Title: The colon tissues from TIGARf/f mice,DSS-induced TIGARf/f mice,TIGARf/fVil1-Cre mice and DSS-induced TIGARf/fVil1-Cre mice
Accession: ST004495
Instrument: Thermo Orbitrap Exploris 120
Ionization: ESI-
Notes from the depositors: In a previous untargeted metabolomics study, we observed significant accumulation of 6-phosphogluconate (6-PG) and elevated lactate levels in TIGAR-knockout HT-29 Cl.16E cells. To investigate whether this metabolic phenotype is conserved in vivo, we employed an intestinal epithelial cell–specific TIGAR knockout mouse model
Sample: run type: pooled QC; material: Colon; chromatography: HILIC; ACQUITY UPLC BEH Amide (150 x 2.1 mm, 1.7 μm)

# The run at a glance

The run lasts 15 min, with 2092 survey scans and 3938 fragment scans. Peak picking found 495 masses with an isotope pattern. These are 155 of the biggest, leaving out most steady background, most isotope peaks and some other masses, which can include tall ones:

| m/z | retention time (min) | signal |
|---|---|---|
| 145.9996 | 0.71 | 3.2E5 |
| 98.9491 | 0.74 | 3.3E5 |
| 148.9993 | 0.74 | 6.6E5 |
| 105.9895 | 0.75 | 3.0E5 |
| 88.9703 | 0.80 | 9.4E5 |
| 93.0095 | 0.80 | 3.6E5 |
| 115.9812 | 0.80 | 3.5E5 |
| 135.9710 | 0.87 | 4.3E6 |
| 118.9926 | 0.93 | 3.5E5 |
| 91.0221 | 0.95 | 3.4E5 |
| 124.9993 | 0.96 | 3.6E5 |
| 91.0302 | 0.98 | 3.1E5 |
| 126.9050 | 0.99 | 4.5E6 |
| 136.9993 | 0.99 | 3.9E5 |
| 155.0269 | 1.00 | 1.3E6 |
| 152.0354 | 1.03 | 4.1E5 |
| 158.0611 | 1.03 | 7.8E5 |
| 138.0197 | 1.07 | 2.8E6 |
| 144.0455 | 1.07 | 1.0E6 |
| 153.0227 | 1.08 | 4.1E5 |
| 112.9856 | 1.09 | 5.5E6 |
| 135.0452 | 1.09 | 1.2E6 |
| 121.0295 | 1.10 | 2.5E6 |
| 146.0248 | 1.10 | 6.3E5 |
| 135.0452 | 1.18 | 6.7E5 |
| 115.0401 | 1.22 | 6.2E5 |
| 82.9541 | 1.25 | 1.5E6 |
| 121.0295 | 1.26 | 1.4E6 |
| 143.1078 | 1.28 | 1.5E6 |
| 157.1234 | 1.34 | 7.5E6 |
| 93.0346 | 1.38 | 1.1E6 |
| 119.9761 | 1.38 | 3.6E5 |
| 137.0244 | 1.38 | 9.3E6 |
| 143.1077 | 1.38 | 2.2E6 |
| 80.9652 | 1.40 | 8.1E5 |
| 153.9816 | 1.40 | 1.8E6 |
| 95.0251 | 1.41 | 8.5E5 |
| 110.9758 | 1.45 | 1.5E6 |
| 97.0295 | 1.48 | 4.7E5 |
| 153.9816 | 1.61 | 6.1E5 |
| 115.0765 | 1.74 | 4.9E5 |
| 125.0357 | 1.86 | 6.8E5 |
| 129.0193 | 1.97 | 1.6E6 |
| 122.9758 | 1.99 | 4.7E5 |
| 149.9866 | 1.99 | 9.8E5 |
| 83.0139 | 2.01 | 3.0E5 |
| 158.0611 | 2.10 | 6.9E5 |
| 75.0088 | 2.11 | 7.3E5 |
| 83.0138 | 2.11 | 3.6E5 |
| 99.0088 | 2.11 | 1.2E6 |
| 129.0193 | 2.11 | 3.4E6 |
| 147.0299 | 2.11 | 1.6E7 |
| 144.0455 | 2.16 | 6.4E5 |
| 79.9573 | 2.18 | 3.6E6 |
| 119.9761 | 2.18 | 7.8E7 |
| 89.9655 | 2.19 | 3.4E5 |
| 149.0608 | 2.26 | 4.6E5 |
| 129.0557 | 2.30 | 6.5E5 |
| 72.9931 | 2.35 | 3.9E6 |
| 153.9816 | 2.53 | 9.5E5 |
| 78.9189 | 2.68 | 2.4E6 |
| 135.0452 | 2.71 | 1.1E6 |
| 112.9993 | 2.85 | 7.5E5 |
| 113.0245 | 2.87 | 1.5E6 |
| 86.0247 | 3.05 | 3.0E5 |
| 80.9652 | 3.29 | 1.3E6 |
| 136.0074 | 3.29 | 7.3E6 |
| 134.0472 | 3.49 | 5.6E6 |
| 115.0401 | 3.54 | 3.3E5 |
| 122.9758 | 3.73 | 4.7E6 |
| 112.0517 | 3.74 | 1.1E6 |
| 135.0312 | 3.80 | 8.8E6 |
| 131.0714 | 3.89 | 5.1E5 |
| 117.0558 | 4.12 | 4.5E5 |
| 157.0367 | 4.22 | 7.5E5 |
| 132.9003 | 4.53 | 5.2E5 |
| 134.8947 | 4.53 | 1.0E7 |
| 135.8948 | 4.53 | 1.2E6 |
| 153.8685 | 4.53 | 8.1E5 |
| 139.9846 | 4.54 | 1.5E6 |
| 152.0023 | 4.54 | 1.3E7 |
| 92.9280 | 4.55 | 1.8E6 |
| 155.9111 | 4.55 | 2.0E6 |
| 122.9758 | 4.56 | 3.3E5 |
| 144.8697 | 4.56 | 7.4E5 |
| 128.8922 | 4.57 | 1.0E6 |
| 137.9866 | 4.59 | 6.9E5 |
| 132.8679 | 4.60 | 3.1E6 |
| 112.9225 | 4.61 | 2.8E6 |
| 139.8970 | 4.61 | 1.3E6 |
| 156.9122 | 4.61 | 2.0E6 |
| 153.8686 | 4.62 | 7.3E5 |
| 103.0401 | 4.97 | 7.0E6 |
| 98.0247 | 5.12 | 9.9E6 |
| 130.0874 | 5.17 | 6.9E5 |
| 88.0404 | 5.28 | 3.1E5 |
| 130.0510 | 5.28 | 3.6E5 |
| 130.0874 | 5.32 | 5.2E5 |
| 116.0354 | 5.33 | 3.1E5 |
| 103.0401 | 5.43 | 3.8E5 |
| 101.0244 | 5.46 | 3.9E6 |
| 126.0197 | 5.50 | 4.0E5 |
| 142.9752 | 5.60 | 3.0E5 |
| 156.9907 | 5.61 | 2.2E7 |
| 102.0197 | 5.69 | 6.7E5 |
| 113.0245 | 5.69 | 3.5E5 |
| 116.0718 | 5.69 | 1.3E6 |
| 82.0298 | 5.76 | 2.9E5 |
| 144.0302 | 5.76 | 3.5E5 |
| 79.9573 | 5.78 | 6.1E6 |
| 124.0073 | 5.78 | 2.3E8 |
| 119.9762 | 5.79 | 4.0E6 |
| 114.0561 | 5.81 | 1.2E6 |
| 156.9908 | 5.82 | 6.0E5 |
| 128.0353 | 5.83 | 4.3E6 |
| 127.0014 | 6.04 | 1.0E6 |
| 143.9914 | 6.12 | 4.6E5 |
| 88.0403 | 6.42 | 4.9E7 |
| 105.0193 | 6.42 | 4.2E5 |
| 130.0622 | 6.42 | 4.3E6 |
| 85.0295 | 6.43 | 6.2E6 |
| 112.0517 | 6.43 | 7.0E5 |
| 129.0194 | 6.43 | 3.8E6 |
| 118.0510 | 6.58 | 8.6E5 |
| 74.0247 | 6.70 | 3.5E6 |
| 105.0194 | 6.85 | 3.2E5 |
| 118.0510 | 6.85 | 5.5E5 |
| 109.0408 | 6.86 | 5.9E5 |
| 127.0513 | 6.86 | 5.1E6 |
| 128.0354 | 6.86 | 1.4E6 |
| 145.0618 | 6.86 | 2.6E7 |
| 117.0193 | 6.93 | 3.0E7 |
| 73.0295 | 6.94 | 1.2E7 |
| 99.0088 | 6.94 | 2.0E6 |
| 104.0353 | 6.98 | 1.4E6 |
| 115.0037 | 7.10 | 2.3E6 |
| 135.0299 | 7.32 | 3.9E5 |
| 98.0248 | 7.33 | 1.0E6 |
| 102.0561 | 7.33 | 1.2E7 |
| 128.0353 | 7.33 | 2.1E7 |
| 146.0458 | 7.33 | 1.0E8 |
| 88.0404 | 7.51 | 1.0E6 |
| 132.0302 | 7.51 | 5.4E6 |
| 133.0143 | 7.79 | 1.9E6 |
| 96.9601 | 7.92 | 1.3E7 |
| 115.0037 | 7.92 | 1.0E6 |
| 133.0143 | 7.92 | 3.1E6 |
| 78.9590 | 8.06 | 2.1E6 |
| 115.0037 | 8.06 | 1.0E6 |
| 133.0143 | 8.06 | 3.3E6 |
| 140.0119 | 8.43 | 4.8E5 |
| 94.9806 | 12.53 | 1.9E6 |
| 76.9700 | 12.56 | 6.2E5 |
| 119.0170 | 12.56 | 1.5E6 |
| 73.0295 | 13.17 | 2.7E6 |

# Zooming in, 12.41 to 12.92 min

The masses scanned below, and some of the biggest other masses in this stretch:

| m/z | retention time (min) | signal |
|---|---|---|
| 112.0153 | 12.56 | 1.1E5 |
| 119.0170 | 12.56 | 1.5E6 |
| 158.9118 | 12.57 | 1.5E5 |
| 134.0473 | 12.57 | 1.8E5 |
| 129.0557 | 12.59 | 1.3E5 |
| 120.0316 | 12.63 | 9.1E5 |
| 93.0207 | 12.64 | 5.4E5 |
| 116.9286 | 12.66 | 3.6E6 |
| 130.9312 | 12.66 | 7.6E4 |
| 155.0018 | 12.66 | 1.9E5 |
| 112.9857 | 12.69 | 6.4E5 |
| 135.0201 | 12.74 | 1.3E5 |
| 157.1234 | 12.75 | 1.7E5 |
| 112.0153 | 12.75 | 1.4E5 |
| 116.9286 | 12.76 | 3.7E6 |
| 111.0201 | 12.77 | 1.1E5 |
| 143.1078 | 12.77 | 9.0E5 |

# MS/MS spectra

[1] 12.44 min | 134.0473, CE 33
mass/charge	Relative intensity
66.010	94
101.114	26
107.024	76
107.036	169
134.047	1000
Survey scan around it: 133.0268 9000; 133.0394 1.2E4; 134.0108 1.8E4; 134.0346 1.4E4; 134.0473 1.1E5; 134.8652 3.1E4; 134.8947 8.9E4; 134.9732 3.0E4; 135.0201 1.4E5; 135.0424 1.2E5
Likely formula C5H5N5 ([M-H]-, ion C5H4N5-). (p = 0.97).
Peak formulas, by exact mass: 107.036: C4H3N4-; 134.047: C5H4N5- precursor
Ranked candidates for C5H5N5 [M-H]-: Adenine, Nc1nc[nH]c2ncnc1-2: 0.32; not listed: 0.68

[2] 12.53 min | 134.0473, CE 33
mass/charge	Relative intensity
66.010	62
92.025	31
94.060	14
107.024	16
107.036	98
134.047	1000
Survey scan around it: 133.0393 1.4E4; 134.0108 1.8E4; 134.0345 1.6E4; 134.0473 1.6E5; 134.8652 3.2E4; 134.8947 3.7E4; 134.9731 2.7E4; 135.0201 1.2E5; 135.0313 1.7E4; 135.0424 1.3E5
Likely formula C5H5N5 ([M-H]-, ion C5H4N5-). (p = 0.99).
Peak formulas, by exact mass: 92.025: C4H2N3-; 107.036: C4H3N4-; 134.047: C5H4N5- precursor
Ranked candidates for C5H5N5 [M-H]-: Adenine, Nc1nc[nH]c2ncnc1-2: 0.38; not listed: 0.62

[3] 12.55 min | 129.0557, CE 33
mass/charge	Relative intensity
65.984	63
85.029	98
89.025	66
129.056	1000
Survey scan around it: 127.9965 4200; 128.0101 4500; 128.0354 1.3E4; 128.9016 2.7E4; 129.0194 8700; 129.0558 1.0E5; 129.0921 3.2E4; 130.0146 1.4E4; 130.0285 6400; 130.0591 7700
Ion formula C6H9O3-; adduct and structure open. (p = 1.00).
Peak formulas, by exact mass: 85.029: C4H5O2-; 89.025: C3H5O3-; 129.056: C6H9O3- precursor

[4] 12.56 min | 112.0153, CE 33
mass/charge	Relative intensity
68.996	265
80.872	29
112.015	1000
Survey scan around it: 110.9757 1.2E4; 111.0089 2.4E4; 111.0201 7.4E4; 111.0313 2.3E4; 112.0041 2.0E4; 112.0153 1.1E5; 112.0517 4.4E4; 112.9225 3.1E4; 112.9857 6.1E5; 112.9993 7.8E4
Tentative composition C3H2N3O2-.

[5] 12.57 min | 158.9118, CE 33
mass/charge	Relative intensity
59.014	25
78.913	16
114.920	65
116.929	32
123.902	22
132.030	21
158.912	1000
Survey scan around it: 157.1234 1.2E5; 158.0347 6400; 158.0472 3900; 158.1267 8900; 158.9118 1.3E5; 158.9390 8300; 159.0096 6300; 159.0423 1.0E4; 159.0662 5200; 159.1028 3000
Reads as inorganic or metal-containing ion. (p = 0.80)

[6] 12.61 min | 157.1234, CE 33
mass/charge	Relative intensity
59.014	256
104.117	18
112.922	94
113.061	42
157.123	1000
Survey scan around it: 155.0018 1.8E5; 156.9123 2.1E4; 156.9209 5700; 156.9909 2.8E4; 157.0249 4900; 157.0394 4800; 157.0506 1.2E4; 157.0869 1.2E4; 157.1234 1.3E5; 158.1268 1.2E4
Likely formula C9H18O2 ([M-H]-, ion C9H17O2-). (p = 0.98).
Peak formulas, by exact mass: 59.014: C2H3O2-; 113.061: C6H9O2-; 157.123: C9H17O2- precursor

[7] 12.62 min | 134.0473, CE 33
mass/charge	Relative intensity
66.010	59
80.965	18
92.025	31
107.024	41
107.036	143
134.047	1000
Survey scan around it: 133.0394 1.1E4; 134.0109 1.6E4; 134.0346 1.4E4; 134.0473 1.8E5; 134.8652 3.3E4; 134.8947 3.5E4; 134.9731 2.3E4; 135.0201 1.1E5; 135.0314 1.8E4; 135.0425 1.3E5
Likely formula C5H5N5 ([M-H]-, ion C5H4N5-). (p = 0.99).
Peak formulas, by exact mass: 92.025: C4H2N3-; 107.036: C4H3N4-; 134.047: C5H4N5- precursor
Ranked candidates for C5H5N5 [M-H]-: Adenine, Nc1nc[nH]c2ncnc1-2: 0.38; not listed: 0.62

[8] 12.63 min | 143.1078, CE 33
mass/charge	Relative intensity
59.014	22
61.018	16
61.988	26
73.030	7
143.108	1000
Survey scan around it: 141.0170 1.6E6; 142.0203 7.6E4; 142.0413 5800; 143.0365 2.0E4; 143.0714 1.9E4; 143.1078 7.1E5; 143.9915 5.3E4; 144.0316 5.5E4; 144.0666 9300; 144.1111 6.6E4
Ion formula C8H15O2-; adduct and structure open.

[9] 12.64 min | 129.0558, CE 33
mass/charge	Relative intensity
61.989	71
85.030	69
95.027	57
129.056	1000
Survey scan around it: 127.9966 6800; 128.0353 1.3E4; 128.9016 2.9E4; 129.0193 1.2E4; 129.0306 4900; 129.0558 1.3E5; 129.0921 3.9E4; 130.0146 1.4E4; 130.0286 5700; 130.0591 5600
Tentative composition C6H9O3-.

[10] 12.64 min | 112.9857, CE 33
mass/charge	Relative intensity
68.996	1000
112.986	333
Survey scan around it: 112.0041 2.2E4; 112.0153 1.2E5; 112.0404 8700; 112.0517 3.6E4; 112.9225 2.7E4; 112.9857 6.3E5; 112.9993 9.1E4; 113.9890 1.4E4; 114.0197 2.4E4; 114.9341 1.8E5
[M-H]- of C2HF3O2; a weak lead is Trifluoroacetic acid, O=C(O)C(F)(F)F or something close to it. (p = 0.52). Likely class: Carboxylic acids and derivatives.
Peak formulas, by exact mass: 68.996: CF3-; 112.986: C2F3O2- precursor
Ranked candidates for C2HF3O2 [M-H]-: Trifluoroacetic acid, O=C(O)C(F)(F)F: 0.48; not listed: 0.52

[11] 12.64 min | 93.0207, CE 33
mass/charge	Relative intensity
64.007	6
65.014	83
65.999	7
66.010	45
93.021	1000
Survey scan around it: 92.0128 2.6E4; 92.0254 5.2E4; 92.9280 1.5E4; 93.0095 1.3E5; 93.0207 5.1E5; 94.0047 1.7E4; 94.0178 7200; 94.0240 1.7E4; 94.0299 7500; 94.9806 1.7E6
Likely formula C3H2N4 ([M-H]-, ion C3HN4-).

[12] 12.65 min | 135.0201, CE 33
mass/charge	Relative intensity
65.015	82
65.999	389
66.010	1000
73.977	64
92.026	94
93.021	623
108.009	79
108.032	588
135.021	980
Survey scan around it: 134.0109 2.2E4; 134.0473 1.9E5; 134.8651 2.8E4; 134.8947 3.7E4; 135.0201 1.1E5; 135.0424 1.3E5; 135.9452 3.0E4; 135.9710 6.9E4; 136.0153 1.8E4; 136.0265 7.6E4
Tentative composition C6H3N2O2-. The spectrum may be mixed.

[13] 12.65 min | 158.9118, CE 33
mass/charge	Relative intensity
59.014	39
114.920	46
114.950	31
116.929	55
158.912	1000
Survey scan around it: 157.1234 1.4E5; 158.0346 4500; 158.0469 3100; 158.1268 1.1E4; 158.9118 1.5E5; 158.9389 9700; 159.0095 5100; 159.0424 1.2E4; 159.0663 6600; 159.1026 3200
Reads as inorganic or metal-containing ion. (p = 0.80)

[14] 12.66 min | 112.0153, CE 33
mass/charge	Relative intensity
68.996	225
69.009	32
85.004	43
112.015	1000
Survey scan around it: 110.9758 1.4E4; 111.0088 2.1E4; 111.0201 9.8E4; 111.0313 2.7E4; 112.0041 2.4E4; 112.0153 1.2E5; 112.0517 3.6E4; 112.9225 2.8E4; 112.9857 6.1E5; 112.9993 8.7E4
Likely formula C3H3N3O2 ([M-H]-, ion C3H2N3O2-).

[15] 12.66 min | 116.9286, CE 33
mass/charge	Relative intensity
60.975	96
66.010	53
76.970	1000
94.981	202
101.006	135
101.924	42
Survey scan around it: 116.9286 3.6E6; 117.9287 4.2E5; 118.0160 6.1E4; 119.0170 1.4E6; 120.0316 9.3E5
Reads as inorganic or metal-containing ion. (p = 0.80)

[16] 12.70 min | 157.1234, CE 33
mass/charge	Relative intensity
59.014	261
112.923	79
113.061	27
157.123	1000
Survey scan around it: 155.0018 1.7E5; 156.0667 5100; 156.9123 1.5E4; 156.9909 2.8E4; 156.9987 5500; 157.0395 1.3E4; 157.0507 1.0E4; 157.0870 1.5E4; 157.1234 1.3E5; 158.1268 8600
Likely formula C9H18O2 ([M-H]-, ion C9H17O2-). (p = 0.98).
Peak formulas, by exact mass: 59.014: C2H3O2-; 113.061: C6H9O2-; 157.123: C9H17O2- precursor

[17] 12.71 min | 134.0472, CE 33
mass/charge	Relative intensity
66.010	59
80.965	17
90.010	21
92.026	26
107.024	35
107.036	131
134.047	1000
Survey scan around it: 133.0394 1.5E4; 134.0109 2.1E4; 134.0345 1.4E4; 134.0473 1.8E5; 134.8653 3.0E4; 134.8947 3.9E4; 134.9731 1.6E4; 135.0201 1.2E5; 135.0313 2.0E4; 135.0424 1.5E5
Likely formula C5H5N5 ([M-H]-, ion C5H4N5-). (p = 0.98).
Peak formulas, by exact mass: 90.010: C4N3-; 92.026: C4H2N3-; 107.036: C4H3N4-; 134.047: C5H4N5- precursor
Ranked candidates for C5H5N5 [M-H]-: Adenine, Nc1nc[nH]c2ncnc1-2: 0.37; not listed: 0.63

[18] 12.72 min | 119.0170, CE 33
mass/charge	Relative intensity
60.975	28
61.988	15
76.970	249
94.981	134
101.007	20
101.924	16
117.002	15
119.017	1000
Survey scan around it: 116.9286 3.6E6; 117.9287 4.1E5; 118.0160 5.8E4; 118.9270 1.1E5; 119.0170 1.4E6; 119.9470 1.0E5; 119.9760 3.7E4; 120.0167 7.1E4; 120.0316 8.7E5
Reads as inorganic or metal-containing ion. (p = 0.80)

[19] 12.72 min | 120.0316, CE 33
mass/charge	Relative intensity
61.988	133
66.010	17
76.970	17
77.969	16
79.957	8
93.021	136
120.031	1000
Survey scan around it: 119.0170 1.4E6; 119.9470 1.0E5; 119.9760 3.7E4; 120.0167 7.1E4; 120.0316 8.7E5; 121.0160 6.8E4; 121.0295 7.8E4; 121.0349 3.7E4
Ion formula C4H2N5-; adduct and structure open.

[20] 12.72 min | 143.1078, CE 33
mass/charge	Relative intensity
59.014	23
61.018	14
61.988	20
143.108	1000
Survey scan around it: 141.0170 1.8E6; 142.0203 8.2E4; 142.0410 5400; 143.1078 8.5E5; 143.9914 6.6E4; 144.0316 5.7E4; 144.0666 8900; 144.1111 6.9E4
Ion formula C8H15O2-; adduct and structure open.

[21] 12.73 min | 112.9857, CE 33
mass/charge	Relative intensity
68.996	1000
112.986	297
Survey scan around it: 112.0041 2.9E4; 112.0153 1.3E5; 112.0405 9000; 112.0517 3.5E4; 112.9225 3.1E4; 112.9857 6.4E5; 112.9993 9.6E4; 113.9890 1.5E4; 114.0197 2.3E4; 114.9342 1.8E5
[M-H]- of C2HF3O2; a weak lead is Trifluoroacetic acid, O=C(O)C(F)(F)F or something close to it. (p = 0.52). Likely class: Carboxylic acids and derivatives.
Peak formulas, by exact mass: 68.996: CF3-; 112.986: C2F3O2- precursor
Ranked candidates for C2HF3O2 [M-H]-: Trifluoroacetic acid, O=C(O)C(F)(F)F: 0.48; not listed: 0.52

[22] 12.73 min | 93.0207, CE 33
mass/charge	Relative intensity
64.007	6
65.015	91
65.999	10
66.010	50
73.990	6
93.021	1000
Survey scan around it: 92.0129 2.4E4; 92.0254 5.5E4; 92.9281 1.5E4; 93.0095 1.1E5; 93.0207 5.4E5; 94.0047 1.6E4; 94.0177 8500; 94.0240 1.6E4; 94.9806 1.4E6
Likely formula C3H2N4 ([M-H]-, ion C3HN4-).

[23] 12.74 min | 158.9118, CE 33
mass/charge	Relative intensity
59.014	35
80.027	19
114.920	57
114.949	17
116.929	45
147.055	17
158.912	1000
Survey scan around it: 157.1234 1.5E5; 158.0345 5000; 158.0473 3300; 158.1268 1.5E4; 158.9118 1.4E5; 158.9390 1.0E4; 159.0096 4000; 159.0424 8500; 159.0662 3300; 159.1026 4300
Reads as inorganic or metal-containing ion. (p = 0.80)

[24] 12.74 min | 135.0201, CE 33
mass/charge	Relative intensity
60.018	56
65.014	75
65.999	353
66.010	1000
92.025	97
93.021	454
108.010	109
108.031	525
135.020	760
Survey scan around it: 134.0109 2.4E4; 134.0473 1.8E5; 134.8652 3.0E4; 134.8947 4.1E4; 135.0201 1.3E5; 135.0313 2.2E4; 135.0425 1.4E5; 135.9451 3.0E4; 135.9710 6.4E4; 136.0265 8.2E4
Tentative composition C6H3N2O2-. The spectrum may be mixed.

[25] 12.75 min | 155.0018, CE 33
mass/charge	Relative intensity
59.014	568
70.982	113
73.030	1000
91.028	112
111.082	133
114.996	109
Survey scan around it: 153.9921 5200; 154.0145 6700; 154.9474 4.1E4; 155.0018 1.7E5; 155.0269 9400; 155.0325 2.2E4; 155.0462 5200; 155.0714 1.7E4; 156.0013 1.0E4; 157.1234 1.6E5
Formula candidates: C3H7O5S-, score 0.72. The first would be C3H8O5S as [M-H]-. Under C3H7O5S-: fragments: 73.030 C3H5O2-, 59.014 C2H3O2-. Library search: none.

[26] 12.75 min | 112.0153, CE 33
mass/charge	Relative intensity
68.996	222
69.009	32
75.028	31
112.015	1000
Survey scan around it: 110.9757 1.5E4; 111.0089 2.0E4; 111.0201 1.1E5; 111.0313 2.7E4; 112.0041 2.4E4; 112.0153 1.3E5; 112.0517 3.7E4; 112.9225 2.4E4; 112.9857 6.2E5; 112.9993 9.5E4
Likely formula C3H3N3O2 ([M-H]-, ion C3H2N3O2-).

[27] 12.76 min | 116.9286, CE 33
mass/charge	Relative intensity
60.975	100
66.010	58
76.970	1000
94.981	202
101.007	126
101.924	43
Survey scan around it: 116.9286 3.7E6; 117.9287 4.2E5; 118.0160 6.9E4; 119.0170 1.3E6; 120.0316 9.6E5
Reads as inorganic or metal-containing ion. (p = 0.80)

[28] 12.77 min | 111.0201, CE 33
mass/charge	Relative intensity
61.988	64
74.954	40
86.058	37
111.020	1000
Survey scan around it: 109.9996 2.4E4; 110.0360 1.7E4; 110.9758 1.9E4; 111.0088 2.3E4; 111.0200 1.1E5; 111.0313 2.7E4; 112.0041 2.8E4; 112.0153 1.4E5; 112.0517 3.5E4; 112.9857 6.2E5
Tentative composition C4H3N2O2-. This scan alone may not settle the call.

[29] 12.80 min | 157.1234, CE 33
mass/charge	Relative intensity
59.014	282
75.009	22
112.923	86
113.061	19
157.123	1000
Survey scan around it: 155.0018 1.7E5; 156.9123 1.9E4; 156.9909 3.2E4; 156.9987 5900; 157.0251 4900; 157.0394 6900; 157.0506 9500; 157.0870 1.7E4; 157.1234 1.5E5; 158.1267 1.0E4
Likely formula C9H18O2 ([M-H]-, ion C9H17O2-). (p = 0.98).
Peak formulas, by exact mass: 59.014: C2H3O2-; 113.061: C6H9O2-; 157.123: C9H17O2- precursor

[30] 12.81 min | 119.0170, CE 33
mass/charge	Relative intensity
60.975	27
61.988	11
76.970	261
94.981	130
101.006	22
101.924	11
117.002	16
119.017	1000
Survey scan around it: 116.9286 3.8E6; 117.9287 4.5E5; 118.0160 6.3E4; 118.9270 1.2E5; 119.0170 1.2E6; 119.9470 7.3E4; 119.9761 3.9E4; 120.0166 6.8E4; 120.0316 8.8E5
Reads as inorganic or metal-containing ion. (p = 0.80)

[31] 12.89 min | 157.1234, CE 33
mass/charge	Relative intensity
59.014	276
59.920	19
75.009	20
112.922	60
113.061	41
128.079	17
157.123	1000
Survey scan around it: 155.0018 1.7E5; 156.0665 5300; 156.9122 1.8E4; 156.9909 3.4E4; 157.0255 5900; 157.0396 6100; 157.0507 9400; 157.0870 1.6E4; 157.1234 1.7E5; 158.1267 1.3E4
Likely formula C9H18O2 ([M-H]-, ion C9H17O2-). (p = 0.98).
Peak formulas, by exact mass: 59.014: C2H3O2-; 113.061: C6H9O2-; 157.123: C9H17O2- precursor

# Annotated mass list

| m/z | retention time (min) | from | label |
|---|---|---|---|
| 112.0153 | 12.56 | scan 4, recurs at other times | tentatively C3H2N3O2- (perhaps background, or a peak's tail) |
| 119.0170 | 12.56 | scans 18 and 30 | probably an inorganic or metal-containing ion |
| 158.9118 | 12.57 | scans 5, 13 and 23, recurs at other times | probably an inorganic or metal-containing ion (perhaps background, or a peak's tail) |
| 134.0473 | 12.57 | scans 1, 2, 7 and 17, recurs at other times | probably C5H5N5 [M-H]- (perhaps background, or a peak's tail) |
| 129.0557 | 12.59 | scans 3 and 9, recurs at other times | C6H9O3- (perhaps background, or a peak's tail) |
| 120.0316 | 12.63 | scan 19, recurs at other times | probably C4H2N5- (perhaps background, or a peak's tail) |
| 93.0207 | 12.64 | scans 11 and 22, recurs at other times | probably C3H2N4 [M-H]- (perhaps background, or a peak's tail) |
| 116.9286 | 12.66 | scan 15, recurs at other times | probably an inorganic or metal-containing ion (perhaps background, or a peak's tail) |
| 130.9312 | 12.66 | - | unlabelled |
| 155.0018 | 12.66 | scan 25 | unlabelled |
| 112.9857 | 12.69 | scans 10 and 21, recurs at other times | tentatively Trifluoroacetic acid or an isomer, C2HF3O2 [M-H]-, usually a lab contaminant (perhaps background, or a peak's tail) |
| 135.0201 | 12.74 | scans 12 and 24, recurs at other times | tentatively C6H3N2O2- (the spectrum may be mixed) (perhaps background, or a peak's tail) |
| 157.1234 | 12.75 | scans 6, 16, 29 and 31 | probably C9H18O2 [M-H]- |
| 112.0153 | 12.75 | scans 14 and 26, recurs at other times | probably C3H3N3O2 [M-H]- (perhaps background, or a peak's tail) |
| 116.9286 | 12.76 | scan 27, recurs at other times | probably an inorganic or metal-containing ion (perhaps background, or a peak's tail) |
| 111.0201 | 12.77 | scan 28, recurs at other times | tentatively C4H3N2O2- (perhaps background, or a peak's tail) |
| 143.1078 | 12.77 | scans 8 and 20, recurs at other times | probably C8H15O2- (perhaps background, or a peak's tail) |